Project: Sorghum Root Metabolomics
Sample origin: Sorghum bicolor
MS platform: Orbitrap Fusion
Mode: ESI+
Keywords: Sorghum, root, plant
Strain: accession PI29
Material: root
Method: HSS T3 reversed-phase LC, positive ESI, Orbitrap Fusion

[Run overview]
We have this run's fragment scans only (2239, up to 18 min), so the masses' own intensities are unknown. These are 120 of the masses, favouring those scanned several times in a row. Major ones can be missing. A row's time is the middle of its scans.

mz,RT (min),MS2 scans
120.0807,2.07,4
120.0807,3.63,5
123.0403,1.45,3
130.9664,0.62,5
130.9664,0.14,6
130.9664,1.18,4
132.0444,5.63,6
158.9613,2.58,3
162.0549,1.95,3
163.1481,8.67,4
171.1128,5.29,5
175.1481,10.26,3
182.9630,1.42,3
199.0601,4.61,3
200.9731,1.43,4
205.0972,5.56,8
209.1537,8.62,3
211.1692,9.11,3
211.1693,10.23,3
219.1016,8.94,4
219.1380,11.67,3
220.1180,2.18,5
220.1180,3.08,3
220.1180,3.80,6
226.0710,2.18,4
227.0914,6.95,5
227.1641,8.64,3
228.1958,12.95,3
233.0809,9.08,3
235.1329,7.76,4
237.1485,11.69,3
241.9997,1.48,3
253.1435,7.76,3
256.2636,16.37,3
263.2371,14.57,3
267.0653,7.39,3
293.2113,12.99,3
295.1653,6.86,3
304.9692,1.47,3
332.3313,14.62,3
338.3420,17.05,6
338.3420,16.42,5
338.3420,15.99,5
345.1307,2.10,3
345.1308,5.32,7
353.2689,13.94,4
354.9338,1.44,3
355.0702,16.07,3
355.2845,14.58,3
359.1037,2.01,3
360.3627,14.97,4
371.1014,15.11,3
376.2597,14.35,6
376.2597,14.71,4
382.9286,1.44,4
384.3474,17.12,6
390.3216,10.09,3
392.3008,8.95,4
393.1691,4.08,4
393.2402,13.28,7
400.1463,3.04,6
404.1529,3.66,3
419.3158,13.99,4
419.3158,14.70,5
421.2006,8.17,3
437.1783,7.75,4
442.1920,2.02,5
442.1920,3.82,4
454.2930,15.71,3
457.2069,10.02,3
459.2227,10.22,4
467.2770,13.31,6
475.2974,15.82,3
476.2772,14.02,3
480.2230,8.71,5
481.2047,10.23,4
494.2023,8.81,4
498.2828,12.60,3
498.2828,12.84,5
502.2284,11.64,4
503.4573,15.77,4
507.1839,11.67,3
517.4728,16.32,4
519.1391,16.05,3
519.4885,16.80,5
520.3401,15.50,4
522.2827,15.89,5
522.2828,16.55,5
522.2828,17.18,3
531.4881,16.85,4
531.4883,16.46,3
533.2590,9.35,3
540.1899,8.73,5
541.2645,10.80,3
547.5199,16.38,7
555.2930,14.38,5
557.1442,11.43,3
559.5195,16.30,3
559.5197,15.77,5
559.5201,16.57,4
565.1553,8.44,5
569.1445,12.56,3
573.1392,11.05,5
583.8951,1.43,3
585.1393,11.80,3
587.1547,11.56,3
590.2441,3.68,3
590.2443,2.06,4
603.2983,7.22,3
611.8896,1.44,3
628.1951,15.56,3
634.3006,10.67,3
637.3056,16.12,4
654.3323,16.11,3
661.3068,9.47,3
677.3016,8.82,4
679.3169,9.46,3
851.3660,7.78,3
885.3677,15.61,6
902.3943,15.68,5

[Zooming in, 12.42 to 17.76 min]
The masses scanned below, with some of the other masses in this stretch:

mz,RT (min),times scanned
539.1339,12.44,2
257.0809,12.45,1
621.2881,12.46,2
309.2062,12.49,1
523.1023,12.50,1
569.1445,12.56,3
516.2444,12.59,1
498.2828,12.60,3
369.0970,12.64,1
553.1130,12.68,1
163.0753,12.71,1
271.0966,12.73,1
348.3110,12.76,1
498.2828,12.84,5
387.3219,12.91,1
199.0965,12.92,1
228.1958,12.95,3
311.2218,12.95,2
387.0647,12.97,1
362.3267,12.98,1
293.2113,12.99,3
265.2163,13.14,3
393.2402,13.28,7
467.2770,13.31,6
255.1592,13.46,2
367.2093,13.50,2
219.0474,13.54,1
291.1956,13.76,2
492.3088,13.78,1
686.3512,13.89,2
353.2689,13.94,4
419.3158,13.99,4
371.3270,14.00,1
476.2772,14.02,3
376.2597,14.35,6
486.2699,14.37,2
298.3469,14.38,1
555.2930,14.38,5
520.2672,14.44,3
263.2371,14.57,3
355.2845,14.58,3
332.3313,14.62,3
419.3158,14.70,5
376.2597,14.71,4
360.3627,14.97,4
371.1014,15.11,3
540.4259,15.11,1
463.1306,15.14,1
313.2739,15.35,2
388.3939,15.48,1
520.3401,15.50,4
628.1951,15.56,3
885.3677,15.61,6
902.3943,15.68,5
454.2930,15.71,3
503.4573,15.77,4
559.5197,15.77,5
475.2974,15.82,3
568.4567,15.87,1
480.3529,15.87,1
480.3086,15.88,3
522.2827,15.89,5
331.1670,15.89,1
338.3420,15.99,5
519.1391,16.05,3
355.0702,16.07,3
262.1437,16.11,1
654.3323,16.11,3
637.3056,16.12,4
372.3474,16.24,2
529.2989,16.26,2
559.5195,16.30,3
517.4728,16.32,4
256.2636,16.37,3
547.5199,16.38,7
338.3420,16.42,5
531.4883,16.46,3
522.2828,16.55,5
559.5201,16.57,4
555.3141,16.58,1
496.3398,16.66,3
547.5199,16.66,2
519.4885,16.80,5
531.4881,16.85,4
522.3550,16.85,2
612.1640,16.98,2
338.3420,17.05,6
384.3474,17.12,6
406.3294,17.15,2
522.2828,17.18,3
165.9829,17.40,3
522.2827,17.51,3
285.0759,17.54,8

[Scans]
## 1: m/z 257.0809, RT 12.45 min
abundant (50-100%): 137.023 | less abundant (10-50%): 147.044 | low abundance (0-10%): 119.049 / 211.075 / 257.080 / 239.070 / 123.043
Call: [M+H]+ of isoliquiritigenin (C15H12O4); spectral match. O=C(C=Cc1ccc(O)cc1)c1ccc(O)cc1O The isomer Liquiritigenin (O=C1CC(c2ccc(O)cc2)Oc2cc(O)ccc21) fits about as well. Belongs to Phenylpropanoids and polyketides > Linear 1,3-diarylpropanoids.
Peak formulas, by exact mass:
  257.080 C15H13O4+ precursor
  239.070 C15H11O3+ (loss of H2O)
  211.075 C14H11O2+ (loss of CH2O2)
  147.044 C9H7O2+
  137.023 C7H5O3+
  123.043 C7H7O2+
  119.049 C8H7O+

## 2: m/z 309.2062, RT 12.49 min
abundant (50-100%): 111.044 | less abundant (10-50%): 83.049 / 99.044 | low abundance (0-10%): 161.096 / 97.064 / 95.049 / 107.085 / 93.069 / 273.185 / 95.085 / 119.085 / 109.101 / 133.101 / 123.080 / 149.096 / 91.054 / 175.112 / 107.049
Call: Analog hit: FA 18:3;O2 | [M+H-H2O]+ | delta +15.9949 | +O. 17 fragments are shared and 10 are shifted. That gives C18H29O4+. Treat the relationship as a lead only.
Peak formulas, by exact mass:
  161.096 C11H13O+
  149.096 C10H13O+
  133.101 C10H13+
  123.080 C8H11O+
  119.085 C9H11+
  111.044 C6H7O2+
  109.101 C8H13+
  107.085 C8H11+
  107.049 C7H7O+
  99.044 C5H7O2+
  97.064 C6H9O+
  95.085 C7H11+
  95.049 C6H7O+
  93.069 C7H9+
  91.054 C7H7+
  83.049 C5H7O+

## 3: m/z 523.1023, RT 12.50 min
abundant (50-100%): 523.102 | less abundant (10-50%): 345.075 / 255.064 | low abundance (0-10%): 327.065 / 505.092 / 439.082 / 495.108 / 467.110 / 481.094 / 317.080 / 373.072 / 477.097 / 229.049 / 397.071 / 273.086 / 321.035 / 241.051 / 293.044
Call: Ion formula C30H19O9+; adduct and structure open.
Peak formulas, by exact mass:
  523.102 C30H19O9+ precursor
  467.110 C28H19O7+ (loss of C2O2)
  345.075 C21H13O5+
  327.065 C21H11O4+
  317.080 C20H13O4+
  293.044 C17H9O5+
  255.064 C15H11O4+
  229.049 C13H9O4+

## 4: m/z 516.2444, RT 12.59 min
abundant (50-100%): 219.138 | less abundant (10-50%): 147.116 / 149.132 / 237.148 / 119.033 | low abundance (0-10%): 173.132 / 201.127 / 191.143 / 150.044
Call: C24H38NO11+; most likely C24H34O11 as [M+NH4]+. No structure assigned.
Peak formulas, by exact mass:
  237.148 C14H21O3+
  219.138 C14H19O2+
  201.127 C14H17O+
  191.143 C13H19O+
  173.132 C13H17+
  149.132 C11H17+
  147.116 C11H15+
  119.033 C4H7O4+

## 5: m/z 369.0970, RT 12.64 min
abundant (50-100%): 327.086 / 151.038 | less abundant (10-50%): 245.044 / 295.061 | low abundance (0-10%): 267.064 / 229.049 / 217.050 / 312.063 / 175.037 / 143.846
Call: Ion formula C20H17O7+; adduct and structure open.

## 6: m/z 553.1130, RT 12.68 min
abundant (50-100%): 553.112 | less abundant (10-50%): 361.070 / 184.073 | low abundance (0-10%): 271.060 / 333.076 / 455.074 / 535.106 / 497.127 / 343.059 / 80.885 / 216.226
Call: C31H21O10+ fits the precursor's mass; [M+H]+ of C31H20O10. Structure not assigned.
Peak formulas, by exact mass:
  553.112 C31H21O10+ precursor
  455.074 C26H15O8+ (loss of C5H6O2)
  361.070 C21H13O6+
  343.059 C21H11O5+
  333.076 C20H13O5+
  271.060 C15H11O5+

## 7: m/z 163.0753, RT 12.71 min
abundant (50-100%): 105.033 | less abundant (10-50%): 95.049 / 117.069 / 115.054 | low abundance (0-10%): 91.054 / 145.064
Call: Ion formula C10H11O2+; adduct and structure open.
Peak formulas, by exact mass:
  145.064 C10H9O+ (loss of H2O)
  117.069 C9H9+ (loss of CH2O2)
  115.054 C9H7+ (loss of CH4O2)
  105.033 C7H5O+ (loss of C3H6O)
  95.049 C6H7O+ (loss of C4H4O)
  91.054 C7H7+ (loss of C3H4O2)

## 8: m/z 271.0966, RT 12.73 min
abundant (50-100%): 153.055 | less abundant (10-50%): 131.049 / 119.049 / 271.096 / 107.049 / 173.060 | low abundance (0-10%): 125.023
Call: C16H15O4+; most likely C16H14O4 as [M+H]+. No structure assigned. Class: Isoflavonoids.
Peak formulas, by exact mass:
  271.096 C16H15O4+ precursor
  173.060 C11H9O2+ (loss of C5H6O2)
  153.055 C8H9O3+
  131.049 C9H7O+
  125.023 C6H5O3+
  119.049 C8H7O+
  107.049 C7H7O+

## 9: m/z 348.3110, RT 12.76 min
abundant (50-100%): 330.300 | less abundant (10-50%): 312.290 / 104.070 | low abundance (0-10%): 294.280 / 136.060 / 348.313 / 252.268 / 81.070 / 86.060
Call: C19H42NO4+; most likely C19H41NO4 as [M+H]+. No structure assigned.
Peak formulas, by exact mass:
  348.313 C19H42NO4+ precursor
  330.300 C19H40NO3+ (loss of H2O)
  312.290 C19H38NO2+ (loss of 2 H2O)
  252.268 C17H34N+
  136.060 C4H10NO4+
  104.070 C4H10NO2+
  86.060 C4H8NO+
  81.070 C6H9+

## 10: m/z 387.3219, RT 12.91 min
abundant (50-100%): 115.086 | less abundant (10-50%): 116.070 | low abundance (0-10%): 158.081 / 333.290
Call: Tentatively 3-hydroxyhexadecanoyl ornithine, CCCCCCCCCCCCCC(O)CC(=O)NC(CCCN)C(=O)O or a related isomer (C21H42N2O4, [M+H]+). Class: Carboxylic acids and derivatives.
Peak formulas, by exact mass:
  333.290 C21H37N2O+ (loss of 3 H2O)
  158.081 C7H12NO3+
  116.070 C5H10NO2+
  115.086 C5H11N2O+

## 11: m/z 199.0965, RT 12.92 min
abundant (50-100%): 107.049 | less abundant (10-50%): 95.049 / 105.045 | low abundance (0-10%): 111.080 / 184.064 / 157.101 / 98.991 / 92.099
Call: C10H15O4+; most likely C10H14O4 as [M+H]+. No structure assigned.
Peak formulas, by exact mass:
  111.080 C7H11O+ (loss of C3H4O3)
  107.049 C7H7O+ (loss of C3H8O3)
  95.049 C6H7O+

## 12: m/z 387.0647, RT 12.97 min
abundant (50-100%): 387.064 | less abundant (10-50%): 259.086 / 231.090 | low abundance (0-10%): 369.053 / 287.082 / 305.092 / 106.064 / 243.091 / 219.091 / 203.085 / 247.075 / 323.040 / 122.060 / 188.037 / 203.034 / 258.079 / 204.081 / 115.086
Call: C18H15N2O6S+; most likely C18H14N2O6S as [M+H]+. No structure assigned. Class: Naphthalenes.
Peak formulas, by exact mass:
  387.064 C18H15N2O6S+ precursor
  369.053 C18H13N2O5S+ (loss of H2O)
  305.092 C18H13N2O3+ (loss of H2O3S)
  287.082 C18H11N2O2+
  259.086 C17H11N2O+
  258.079 C17H10N2O+•
  247.075 C17H11O2+
  243.091 C17H11N2+
  231.090 C16H11N2+
  219.091 C15H11N2+
  204.081 C15H10N+
  203.034 C11H7O4+
  122.060 C7H8NO+
  106.064 C7H8N+

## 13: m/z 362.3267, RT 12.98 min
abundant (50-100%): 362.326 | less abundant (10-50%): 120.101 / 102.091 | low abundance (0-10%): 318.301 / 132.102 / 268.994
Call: C20H44NO4+; most likely C20H44NO4 as [M]+. No structure assigned.
Possible structures for C20H44NO4 [M]+ (probability):
  CCCCCCCCCCCCOCC(O)C[N+](C)(CCO)CCO (0.19)
  something else (0.81)
Peak formulas, by exact mass:
  362.326 C20H44NO4+ precursor
  132.102 C6H14NO2+
  120.101 C5H14NO2+
  102.091 C5H12NO+

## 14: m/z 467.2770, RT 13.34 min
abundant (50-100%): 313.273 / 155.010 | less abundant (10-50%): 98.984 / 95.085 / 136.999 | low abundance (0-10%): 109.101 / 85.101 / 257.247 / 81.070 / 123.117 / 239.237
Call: Ion formula C22H44O8P+; adduct and structure open. Class: Glycerophospholipids.
Peak formulas, by exact mass:
  313.273 C19H37O3+
  257.247 C16H33O2+
  155.010 C3H8O5P+
  136.999 C3H6O4P+
  123.117 C9H15+
  109.101 C8H13+
  98.984 H4O4P+
  95.085 C7H11+
  85.101 C6H13+
  81.070 C6H9+

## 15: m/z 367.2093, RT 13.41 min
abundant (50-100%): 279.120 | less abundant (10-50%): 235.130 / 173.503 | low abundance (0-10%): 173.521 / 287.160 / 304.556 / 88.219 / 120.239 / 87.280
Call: Tentative composition C18H32NaO6+.
Peak formulas, by exact mass:
  279.120 C13H20NaO5+ (loss of C5H12O)
  235.130 C12H20NaO3+

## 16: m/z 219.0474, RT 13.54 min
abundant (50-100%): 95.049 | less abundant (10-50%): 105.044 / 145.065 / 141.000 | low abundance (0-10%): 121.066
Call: Diphenylsulfone, O=S(=O)(c1ccccc1)c1ccccc1; C12H10O2S, [M+H]+. No standard was run. Class: Benzene and substituted derivatives.
Possible structures for C12H10O2S [M+H]+ (probability):
  Diphenylsulfone, O=S(=O)(c1ccccc1)c1ccccc1 (0.96)
  something else (0.04)
Peak formulas, by exact mass:
  145.065 C10H9O+ (loss of C2H2OS)
  141.000 C6H5O2S+ (loss of C6H6)
  95.049 C6H7O+

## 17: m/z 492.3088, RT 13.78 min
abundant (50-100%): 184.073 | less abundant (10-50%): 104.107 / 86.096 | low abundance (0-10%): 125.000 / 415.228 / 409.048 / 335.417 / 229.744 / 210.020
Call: Level 3: LPC 16:2 | C24H46NO7P | [M+H]+.
Peak formulas, by exact mass:
  184.073 C5H15NO4P+
  125.000 C2H6O4P+
  104.107 C5H14NO+
  86.096 C5H12N+

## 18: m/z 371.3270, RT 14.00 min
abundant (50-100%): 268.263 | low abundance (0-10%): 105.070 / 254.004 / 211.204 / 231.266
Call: Ion formula C21H43N2O3+; adduct and structure open.
Peak formulas, by exact mass:
  268.263 C17H34NO+
  211.204 C14H27O+
  105.070 C8H9+

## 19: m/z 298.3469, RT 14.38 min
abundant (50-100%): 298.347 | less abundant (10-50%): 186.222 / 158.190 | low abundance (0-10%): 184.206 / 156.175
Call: Ion formula C20H44N+; adduct and structure open. Class: Organonitrogen compounds.
Peak formulas, by exact mass:
  298.347 C20H44N+ precursor
  186.222 C12H28N+
  184.206 C12H26N+
  158.190 C10H24N+

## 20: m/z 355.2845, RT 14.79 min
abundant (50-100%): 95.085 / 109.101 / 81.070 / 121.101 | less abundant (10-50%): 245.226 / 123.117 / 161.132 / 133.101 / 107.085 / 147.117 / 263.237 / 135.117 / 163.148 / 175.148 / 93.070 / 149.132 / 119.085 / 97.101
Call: C21H39O4+; most likely C21H38O4 as [M+H]+. No structure assigned. Class: Fatty Acyls.
Peak formulas, by exact mass:
  263.237 C18H31O+ (loss of C3H8O3)
  245.226 C18H29+
  175.148 C13H19+
  163.148 C12H19+
  161.132 C12H17+
  149.132 C11H17+
  147.117 C11H15+
  135.117 C10H15+
  133.101 C10H13+
  123.117 C9H15+
  121.101 C9H13+
  119.085 C9H11+
  109.101 C8H13+
  107.085 C8H11+
  97.101 C7H13+
  95.085 C7H11+
  93.070 C7H9+
  81.070 C6H9+

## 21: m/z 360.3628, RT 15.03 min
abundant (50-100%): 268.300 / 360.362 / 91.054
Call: [M]+ of C25H46N: Cetalkonium, CCCCCCCCCCCCCCCC[N+](C)(C)Cc1ccccc1, or an isomer much like it. Class: Benzene and substituted derivatives.
Peak formulas, by exact mass:
  360.362 C25H46N+ precursor
  268.300 C18H38N+ (loss of C7H8)
  91.054 C7H7+

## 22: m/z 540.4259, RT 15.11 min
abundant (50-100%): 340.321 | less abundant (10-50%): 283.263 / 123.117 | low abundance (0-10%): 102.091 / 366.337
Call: Ion formula C31H58NO6+; adduct and structure open. Class: Fatty Acyls.
Peak formulas, by exact mass:
  340.321 C21H42NO2+
  283.263 C18H35O2+
  123.117 C9H15+
  102.091 C5H12NO+

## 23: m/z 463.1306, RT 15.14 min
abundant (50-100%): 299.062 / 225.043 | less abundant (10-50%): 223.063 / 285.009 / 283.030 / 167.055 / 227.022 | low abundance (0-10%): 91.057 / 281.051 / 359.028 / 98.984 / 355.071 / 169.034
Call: Reads as siloxane background ion.

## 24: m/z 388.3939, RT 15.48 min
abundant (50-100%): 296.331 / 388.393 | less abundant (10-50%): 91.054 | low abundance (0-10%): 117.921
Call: Tentatively N-Benzyldimethylstearyl ammonium, CCCCCCCCCCCCCCCCCC[N+](C)(C)Cc1ccccc1 or a related isomer (C27H50N, [M]+).

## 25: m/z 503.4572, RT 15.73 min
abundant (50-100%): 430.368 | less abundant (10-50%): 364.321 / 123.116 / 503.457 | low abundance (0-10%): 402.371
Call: Formula C32H58N2O2 ([M+H]+), rings plus double bonds: 5. No structure assigned.
Peak formulas, by exact mass:
  503.457 C32H59N2O2+ precursor
  430.368 C28H48NO2+ (loss of C4H11N)
  402.371 C27H48NO+
  364.321 C23H42NO2+
  123.116 C9H15+

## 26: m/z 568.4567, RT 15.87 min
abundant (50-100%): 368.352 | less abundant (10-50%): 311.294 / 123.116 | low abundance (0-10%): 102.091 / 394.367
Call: C33H62NO6+; most likely C33H61NO6 as [M+H]+. No structure assigned. Class: Fatty Acyls.
Possible structures for C33H61NO6 [M+H]+ (probability):
  CCCCCCCCCCCCCCCCCC(=O)OCCN1C(C)(C)CC(OC(=O)CCC(=O)O)CC1(C)C (in silico) (0.22)
  something else (0.78)
Peak formulas, by exact mass:
  394.367 C25H48NO2+
  368.352 C23H46NO2+
  311.294 C20H39O2+
  123.116 C9H15+
  102.091 C5H12NO+

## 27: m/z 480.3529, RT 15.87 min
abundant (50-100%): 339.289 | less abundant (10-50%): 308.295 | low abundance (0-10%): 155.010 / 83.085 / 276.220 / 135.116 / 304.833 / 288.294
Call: Tentative formulas, best first: C24H50NO8+, score 0.51. Top candidate: [M+NH4]+ of C24H46O8. Under C24H50NO8+: assigned ions: 339.289 C21H39O3+, 135.116 C10H15+, 83.085 C6H11+. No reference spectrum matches.

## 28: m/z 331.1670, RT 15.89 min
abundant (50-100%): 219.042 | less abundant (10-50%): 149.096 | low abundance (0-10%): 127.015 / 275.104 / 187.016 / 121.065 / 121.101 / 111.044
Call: C16H28O5P+; most likely C16H27O5P as [M+H]+. No structure assigned. Class: Organic phosphoric acids and derivatives.
Possible structures for C16H27O5P [M+H]+ (probability):
  (3,5-ditert-butyl-4-hydroxyphenyl) dimethyl phosphate, COP(=O)(OC)Oc1cc(C(C)(C)C)c(O)c(C(C)(C)C)c1 (0.50)
  something else (0.50)
Peak formulas, by exact mass:
  219.042 C8H12O5P+
  149.096 C10H13O+
  127.015 C2H8O4P+
  121.101 C9H13+
  121.065 C8H9O+
  111.044 C6H7O2+

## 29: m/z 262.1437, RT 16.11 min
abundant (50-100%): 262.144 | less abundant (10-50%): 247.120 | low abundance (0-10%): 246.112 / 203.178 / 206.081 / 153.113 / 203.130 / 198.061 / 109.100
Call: Ion formula C15H20NO3+; adduct and structure open.
Peak formulas, by exact mass:
  262.144 C15H20NO3+ precursor
  247.120 C14H17NO3+•
  246.112 C14H16NO3+ (loss of CH4)
  206.081 C11H12NO3+ (loss of C4H8)
  203.130 C13H17NO+•
  109.100 C8H13+

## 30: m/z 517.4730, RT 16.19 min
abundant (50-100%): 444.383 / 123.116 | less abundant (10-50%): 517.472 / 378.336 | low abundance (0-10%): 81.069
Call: Best formula C33H60N2O2 as [M+H]+; not identified further.
Peak formulas, by exact mass:
  517.472 C33H61N2O2+ precursor
  444.383 C29H50NO2+ (loss of C4H11N)
  378.336 C24H44NO2+
  123.116 C9H15+
  81.069 C6H9+

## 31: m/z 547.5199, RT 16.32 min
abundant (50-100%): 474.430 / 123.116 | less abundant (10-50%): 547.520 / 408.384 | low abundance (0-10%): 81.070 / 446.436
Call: C35H67N2O2+; most likely C35H66N2O2 as [M+H]+. No structure assigned.
Possible structures for C35H66N2O2 [M+H]+ (probability):
  CCCCCCCCCCCCCCCCCCCCCCC1CC(=O)N(C2CC(C)(C)NC(C)(C)C2)C1=O (in silico) (0.18)
  CCCCCCCCCCCCCCCCC(C)C(C)CC1C(=O)N(C2CC(C)(C)NC(C)(C)C2)C(=O)C1C (0.05)
  CCCCCCCCCCCCCCCCCCC(C)CC1C(=O)N(C2CC(C)(C)NC(C)(C)C2)C(=O)C1C (0.04)
  something else (0.73)
Peak formulas, by exact mass:
  547.520 C35H67N2O2+ precursor
  474.430 C31H56NO2+ (loss of C4H11N)
  123.116 C9H15+
  81.070 C6H9+

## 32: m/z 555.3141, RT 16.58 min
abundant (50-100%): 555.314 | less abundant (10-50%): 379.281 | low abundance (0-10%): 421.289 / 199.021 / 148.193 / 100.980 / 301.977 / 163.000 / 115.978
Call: C27H48NaO10+; most likely C27H48O10 as [M+Na]+. No structure assigned.
Peak formulas, by exact mass:
  555.314 C27H48NaO10+ precursor
  379.281 C21H40NaO4+
  199.021 C6H8NaO6+
  163.000 C6H4NaO4+

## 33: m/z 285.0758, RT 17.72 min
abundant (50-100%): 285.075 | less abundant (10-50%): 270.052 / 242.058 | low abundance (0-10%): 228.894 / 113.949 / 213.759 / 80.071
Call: Tentatively Acacetin, COc1ccc(-c2cc(=O)c3c(O)cc(O)cc3o2)cc1 or a related isomer (C16H12O5, [M+H]+).
Possible structures for C16H12O5 [M+H]+ (probability):
  Acacetin, COc1ccc(-c2cc(=O)c3c(O)cc(O)cc3o2)cc1 (0.20)
  Genkwanin, COc1cc(O)c2c(=O)cc(-c3ccc(O)cc3)oc2c1 (0.08)
  something else (0.72)
Peak formulas, by exact mass:
  285.075 C16H13O5+ precursor
  270.052 C15H10O5+•
  242.058 C14H10O4+•

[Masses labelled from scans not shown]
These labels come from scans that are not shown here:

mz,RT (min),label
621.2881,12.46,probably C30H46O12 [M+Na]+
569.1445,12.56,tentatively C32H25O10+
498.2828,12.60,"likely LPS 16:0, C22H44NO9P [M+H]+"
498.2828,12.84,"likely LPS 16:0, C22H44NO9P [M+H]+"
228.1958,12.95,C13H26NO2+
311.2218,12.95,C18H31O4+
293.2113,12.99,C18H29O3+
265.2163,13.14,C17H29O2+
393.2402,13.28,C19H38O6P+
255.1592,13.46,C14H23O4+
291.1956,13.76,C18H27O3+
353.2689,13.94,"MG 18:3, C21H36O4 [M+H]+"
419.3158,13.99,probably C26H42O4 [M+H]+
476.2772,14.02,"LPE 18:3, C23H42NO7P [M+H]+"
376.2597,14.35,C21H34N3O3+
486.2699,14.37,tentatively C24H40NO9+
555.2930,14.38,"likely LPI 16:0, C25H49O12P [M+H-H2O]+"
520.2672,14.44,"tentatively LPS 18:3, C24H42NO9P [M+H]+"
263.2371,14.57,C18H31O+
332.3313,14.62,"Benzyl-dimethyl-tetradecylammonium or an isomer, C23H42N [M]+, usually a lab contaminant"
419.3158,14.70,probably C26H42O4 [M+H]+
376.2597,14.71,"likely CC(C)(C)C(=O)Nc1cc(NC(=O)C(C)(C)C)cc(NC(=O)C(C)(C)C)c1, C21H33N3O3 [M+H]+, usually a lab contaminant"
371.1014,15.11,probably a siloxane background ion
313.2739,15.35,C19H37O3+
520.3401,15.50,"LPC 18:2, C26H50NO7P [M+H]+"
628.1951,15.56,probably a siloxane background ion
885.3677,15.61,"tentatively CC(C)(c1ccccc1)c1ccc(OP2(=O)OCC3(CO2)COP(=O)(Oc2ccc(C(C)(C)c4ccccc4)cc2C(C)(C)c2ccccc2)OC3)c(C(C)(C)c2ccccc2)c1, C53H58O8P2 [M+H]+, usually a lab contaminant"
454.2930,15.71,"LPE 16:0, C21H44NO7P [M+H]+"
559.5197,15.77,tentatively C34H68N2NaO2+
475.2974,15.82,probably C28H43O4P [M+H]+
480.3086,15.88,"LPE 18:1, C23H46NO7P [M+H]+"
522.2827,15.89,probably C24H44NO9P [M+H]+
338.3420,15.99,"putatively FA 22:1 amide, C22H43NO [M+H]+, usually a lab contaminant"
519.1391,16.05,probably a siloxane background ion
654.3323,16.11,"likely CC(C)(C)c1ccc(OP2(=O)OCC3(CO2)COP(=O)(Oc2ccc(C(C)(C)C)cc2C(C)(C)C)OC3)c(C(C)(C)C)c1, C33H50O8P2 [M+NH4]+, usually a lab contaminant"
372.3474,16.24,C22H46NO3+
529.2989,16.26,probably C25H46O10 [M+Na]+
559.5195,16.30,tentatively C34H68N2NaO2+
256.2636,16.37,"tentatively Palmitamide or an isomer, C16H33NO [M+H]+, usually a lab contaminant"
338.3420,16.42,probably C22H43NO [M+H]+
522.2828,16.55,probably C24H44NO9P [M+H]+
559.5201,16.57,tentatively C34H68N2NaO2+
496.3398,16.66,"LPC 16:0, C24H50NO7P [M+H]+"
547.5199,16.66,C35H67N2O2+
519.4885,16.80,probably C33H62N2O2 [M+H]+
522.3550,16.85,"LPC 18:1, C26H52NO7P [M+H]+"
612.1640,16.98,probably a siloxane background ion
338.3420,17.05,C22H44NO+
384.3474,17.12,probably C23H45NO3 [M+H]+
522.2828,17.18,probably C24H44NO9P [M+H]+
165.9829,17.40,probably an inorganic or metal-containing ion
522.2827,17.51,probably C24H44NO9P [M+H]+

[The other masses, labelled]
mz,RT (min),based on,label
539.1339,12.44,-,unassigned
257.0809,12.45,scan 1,"putatively isoliquiritigenin or an isomer, C15H12O4 [M+H]+"
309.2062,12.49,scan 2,C18H29O4+
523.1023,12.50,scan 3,C30H19O9+
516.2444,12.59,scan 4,probably C24H34O11 [M+NH4]+
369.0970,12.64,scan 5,probably C20H17O7+
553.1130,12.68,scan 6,probably C31H20O10 [M+H]+
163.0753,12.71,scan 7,C10H11O2+
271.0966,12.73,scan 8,probably C16H14O4 [M+H]+
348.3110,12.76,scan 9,probably C19H41NO4 [M+H]+
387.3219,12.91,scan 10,"tentatively 3-hydroxyhexadecanoyl ornithine or an isomer, C21H42N2O4 [M+H]+"
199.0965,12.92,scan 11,probably C10H14O4 [M+H]+
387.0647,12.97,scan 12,probably C18H14N2O6S [M+H]+
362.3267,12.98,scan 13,probably C20H44NO4 [M]+
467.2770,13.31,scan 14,C22H44O8P+
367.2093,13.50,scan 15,tentatively C18H32NaO6+
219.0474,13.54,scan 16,"Diphenylsulfone, C12H10O2S [M+H]+, usually a lab contaminant"
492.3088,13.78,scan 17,"LPC 16:2, C24H46NO7P [M+H]+"
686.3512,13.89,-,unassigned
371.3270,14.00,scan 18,C21H43N2O3+
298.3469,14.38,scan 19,C20H44N+
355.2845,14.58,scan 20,probably C21H38O4 [M+H]+
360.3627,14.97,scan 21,"Cetalkonium or an isomer, C25H46N [M]+, usually a lab contaminant"
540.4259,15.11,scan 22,C31H58NO6+
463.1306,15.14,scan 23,probably a siloxane background ion
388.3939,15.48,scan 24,"tentatively N-Benzyldimethylstearyl ammonium or an isomer, C27H50N [M]+, usually a lab contaminant"
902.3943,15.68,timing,"probably [M+NH4]+ of the molecule that gives 885.3677 (C53H58O8P2), usually a lab contaminant"
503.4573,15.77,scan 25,probably C32H58N2O2 [M+H]+
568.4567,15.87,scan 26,probably C33H61NO6 [M+H]+
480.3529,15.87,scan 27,unassigned
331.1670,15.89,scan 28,probably C16H27O5P [M+H]+
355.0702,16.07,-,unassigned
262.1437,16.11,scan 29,C15H20NO3+
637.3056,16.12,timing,"probably [M+H]+ of the molecule that gives 654.3323 (C33H50O8P2), usually a lab contaminant"
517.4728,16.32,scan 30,probably C33H60N2O2 [M+H]+
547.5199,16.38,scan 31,probably C35H66N2O2 [M+H]+
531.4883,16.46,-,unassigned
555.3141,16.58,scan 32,probably C27H48O10 [M+Na]+
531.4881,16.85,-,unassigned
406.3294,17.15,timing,probably [M+Na]+ of the molecule that gives 384.3474 (C23H45NO3)
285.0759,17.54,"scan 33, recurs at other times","tentatively Acacetin or an isomer, C16H12O5 [M+H]+ (perhaps background, or a peak's tail)"

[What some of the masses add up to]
- At 15.61 min, 2 masses probably come from one molecule, tentatively CC(C)(c1ccccc1)c1ccc(OP2(=O)OCC3(CO2)COP(=O)(Oc2ccc(C(C)(C)c4ccccc4)cc2C(C)(C)c2ccccc2)OC3)c(C(C)(C)c2ccccc2)c1 (C53H58O8P2), usually a lab contaminant: 885.3677 [M+H]+ and 902.3943 [M+NH4]+.
- At 16.11 min, 2 masses probably come from one molecule, likely CC(C)(C)c1ccc(OP2(=O)OCC3(CO2)COP(=O)(Oc2ccc(C(C)(C)C)cc2C(C)(C)C)OC3)c(C(C)(C)C)c1 (C33H50O8P2), usually a lab contaminant: 654.3323 [M+NH4]+ and 637.3056 [M+H]+.
- At 17.12 min, 2 masses probably come from one molecule, C23H45NO3: 384.3474 [M+H]+ and 406.3294 [M+Na]+.